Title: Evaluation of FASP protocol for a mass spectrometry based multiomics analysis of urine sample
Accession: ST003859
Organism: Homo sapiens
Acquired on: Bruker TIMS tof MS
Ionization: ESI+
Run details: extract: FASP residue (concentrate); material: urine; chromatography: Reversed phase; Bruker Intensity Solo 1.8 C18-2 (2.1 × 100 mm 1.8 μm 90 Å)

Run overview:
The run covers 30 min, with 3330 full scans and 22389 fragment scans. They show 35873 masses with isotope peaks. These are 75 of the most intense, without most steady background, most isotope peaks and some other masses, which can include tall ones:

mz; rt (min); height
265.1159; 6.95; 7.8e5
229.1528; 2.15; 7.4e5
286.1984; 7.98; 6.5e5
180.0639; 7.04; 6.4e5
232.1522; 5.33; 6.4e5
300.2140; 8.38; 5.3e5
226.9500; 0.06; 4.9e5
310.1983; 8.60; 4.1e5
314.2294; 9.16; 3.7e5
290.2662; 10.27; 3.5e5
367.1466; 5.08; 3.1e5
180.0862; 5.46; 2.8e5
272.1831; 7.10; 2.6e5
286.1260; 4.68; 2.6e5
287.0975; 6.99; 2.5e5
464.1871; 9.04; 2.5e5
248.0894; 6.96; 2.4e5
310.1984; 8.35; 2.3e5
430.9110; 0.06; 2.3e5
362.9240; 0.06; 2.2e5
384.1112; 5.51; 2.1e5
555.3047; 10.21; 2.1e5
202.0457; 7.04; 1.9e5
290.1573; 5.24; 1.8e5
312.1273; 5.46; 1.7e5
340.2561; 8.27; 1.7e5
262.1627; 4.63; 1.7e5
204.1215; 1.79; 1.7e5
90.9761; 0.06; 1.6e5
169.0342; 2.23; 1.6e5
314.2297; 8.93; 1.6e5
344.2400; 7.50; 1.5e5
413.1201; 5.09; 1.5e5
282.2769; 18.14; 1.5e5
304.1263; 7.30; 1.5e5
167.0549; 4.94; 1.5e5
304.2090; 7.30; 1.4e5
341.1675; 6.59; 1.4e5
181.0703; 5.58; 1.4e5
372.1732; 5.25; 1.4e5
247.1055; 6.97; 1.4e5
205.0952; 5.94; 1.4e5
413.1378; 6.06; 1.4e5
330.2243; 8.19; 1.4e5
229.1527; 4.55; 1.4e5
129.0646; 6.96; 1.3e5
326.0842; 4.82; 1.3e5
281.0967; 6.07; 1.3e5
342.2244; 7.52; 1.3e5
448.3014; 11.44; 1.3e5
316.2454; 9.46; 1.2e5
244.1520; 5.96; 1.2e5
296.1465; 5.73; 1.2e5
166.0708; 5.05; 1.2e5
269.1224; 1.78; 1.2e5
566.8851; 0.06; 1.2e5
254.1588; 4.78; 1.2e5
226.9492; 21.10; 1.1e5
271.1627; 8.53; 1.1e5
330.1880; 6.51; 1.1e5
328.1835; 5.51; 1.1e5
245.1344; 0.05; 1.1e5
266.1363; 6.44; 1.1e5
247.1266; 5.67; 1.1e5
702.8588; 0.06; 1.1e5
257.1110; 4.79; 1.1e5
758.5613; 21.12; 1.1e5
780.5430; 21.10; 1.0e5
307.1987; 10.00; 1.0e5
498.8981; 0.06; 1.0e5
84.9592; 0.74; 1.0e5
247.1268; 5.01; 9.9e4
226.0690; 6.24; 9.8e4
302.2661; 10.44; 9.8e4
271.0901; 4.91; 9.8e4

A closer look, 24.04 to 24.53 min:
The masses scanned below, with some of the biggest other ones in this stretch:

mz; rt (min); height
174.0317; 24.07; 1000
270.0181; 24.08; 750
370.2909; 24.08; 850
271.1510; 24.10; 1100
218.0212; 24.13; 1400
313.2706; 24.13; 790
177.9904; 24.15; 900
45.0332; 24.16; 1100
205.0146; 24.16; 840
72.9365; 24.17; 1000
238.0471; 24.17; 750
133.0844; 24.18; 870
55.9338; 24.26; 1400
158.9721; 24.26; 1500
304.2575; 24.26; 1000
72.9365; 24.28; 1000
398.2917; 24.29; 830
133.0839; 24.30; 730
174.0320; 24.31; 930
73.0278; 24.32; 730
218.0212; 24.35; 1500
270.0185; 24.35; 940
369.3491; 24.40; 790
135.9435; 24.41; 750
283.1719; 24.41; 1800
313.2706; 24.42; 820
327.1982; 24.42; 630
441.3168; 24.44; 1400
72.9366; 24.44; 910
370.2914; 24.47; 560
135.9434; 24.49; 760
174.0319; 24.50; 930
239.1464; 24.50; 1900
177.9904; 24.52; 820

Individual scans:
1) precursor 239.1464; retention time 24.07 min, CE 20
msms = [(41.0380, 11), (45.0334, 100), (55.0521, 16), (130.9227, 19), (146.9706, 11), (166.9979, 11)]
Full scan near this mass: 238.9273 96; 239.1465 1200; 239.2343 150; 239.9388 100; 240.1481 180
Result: Likely formula C10H22O6 ([M+H]+, ion C10H23O6+). A better scan would help confirm this.
Peak assignments: 41.0380 = C3H5+; 45.0334 = C2H5O+
Possible structures for C10H22O6 [M+H]+ (probability): pentaethylene glycol, OCCOCCOCCOCCOCCO: 0.26; something else: 0.74

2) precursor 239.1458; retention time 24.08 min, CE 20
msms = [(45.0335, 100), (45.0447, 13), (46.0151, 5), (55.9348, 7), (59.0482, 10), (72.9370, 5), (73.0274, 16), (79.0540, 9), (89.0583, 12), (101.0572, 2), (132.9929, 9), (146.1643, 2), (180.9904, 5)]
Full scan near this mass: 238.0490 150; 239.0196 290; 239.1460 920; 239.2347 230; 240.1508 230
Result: Likely formula C10H22O6 ([M+H]+, ion C10H23O6+). A better scan would help confirm this.
Peak assignments: 45.0335 = C2H5O+; 59.0482 = C3H7O+; 73.0274 = C3H5O2+; 79.0540 = C6H7+; 89.0583 = C4H9O2+
Possible structures for C10H22O6 [M+H]+ (probability): pentaethylene glycol, OCCOCCOCCOCCOCCO: 0.42; something else: 0.58

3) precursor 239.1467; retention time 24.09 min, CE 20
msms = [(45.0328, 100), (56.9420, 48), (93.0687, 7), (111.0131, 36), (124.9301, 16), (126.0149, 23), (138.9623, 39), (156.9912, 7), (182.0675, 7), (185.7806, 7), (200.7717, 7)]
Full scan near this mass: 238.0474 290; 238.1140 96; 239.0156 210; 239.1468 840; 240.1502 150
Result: Ion formula C10H23O6+; adduct and structure open. A better scan would help confirm this. Some main peaks are unassigned, so the spectrum may be mixed.

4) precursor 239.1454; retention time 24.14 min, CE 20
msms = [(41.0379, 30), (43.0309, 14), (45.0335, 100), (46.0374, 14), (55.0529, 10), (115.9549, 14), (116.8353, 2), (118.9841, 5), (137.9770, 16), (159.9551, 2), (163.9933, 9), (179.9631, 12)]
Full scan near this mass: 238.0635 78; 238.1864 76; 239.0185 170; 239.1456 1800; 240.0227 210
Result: Fragments with one fitting formula: 45.0335 C2H5O+, 41.0379 C3H5+. Formula: undetermined. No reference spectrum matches.

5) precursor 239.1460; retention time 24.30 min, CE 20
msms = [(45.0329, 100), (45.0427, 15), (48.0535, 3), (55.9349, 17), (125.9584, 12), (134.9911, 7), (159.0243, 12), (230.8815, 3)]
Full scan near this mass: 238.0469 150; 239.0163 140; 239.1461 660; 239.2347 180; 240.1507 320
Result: Fragments with one fitting formula: 45.0329 C2H5O+. Formula: undetermined. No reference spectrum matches. The spectrum may be mixed.

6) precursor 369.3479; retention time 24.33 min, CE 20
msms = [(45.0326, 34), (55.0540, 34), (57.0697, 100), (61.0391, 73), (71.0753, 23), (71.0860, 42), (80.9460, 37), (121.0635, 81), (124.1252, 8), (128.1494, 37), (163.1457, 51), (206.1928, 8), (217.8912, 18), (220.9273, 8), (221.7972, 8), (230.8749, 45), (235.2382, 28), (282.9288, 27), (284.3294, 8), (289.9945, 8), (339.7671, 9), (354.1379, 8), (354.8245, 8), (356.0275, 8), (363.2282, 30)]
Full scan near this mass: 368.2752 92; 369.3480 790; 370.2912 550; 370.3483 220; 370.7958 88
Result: Best ion formula, uncertain: C27H45+. Some main peaks are unassigned, so the spectrum may be mixed.

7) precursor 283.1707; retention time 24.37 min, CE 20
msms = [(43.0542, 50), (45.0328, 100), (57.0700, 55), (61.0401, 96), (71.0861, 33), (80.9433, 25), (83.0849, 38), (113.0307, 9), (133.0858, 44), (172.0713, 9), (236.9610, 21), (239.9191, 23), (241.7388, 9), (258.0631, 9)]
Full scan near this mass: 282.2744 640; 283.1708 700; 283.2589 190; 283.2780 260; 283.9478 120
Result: Fragments with one fitting formula: 83.0849 C6H11+, 57.0700 C4H9+, 45.0328 C2H5O+, 43.0542 C3H7+. Formula: undetermined. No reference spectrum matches. The spectrum may be mixed.

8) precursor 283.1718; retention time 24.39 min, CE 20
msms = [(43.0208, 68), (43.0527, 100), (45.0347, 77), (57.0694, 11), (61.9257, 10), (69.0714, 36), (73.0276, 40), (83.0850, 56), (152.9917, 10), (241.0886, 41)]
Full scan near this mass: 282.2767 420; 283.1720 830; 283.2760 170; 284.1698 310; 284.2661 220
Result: Fragments with one fitting formula: 83.0850 C6H11+, 73.0276 C3H5O2+, 57.0694 C4H9+. Formula: undetermined. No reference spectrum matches.

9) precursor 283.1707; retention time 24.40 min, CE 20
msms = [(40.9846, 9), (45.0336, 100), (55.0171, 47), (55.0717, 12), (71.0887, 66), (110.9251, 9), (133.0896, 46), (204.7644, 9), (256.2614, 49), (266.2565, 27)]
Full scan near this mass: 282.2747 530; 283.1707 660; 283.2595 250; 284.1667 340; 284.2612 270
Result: Fragments with one fitting formula: 55.0171 C3H3O+, 45.0336 C2H5O+. Formula: undetermined. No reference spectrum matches.

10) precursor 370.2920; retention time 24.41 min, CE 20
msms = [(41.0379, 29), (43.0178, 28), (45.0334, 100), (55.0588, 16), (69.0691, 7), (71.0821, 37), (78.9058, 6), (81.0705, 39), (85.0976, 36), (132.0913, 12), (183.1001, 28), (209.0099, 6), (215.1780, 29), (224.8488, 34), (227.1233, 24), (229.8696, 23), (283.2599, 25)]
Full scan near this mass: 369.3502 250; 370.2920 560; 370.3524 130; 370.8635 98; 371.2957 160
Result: Best ion formula, uncertain: C21H40NO4+. Some main peaks are unassigned, so the spectrum may be mixed.

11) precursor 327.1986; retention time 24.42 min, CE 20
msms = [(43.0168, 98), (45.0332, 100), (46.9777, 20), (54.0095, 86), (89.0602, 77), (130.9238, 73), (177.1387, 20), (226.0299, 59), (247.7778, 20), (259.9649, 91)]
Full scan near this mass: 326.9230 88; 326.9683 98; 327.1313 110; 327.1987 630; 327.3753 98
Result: Tentatively heptaethylene glycol, OCCOCCOCCOCCOCCOCCOCCO (C14H30O8, [M+H]+). The spectrum may be mixed.

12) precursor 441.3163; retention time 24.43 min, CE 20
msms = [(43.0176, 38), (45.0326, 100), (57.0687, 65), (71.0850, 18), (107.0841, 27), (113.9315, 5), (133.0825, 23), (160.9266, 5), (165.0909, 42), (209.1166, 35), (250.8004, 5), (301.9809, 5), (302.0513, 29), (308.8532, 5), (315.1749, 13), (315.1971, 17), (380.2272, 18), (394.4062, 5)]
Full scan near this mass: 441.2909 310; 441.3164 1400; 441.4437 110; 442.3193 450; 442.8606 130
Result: Fragments with one fitting formula: 71.0850 C5H11+, 43.0176 C2H3O+. Formula: undetermined. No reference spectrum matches.

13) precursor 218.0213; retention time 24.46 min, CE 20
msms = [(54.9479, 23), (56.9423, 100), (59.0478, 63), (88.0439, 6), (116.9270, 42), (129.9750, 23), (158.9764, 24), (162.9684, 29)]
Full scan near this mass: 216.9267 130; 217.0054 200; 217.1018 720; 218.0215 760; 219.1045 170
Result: Likely inorganic or metal-containing ion.

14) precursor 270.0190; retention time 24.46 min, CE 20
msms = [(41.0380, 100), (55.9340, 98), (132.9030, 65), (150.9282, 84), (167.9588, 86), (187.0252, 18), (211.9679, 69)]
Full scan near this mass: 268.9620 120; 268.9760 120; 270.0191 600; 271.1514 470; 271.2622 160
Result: Likely inorganic or metal-containing ion.

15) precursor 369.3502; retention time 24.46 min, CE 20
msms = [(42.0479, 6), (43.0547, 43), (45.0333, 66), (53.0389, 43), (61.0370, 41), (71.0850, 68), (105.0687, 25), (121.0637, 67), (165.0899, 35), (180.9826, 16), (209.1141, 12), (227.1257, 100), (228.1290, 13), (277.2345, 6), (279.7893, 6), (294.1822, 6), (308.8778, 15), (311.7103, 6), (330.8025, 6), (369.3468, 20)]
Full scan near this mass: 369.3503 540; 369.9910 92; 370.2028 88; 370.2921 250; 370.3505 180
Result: Fragments with one fitting formula: 165.0899 C10H13O2+, 121.0637 C8H9O+, 105.0687 C8H9+, 71.0850 C5H11+, 45.0333 C2H5O+. Formula: undetermined. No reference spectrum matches.

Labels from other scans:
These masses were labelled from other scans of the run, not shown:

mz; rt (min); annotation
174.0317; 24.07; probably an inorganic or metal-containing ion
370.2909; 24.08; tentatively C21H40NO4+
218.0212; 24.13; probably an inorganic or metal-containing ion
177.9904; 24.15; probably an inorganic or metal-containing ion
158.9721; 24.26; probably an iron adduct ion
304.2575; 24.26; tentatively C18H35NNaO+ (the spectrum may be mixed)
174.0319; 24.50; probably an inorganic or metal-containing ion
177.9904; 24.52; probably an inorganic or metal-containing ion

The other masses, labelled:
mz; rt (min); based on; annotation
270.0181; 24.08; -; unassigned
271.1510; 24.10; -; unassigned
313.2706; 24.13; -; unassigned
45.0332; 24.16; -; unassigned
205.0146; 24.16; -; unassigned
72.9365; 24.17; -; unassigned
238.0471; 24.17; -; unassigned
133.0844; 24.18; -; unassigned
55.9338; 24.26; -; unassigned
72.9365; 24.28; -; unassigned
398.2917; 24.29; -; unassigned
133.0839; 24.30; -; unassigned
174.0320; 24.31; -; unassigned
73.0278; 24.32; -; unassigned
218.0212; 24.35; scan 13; probably an inorganic or metal-containing ion
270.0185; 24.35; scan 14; probably an inorganic or metal-containing ion
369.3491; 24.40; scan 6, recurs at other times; tentatively C27H45+ (the spectrum may be mixed) (perhaps background, or a peak's tail)
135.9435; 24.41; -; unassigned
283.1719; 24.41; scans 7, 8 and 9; unassigned
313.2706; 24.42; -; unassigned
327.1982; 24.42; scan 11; tentatively heptaethylene glycol, C14H30O8 [M+H]+ (the spectrum may be mixed), usually a lab contaminant
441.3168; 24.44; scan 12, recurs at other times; unassigned (perhaps background, or a peak's tail)
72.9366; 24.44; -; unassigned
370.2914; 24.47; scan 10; tentatively C21H40NO4+ (the spectrum may be mixed)
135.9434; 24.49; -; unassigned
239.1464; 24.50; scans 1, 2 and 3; probably C10H22O6 [M+H]+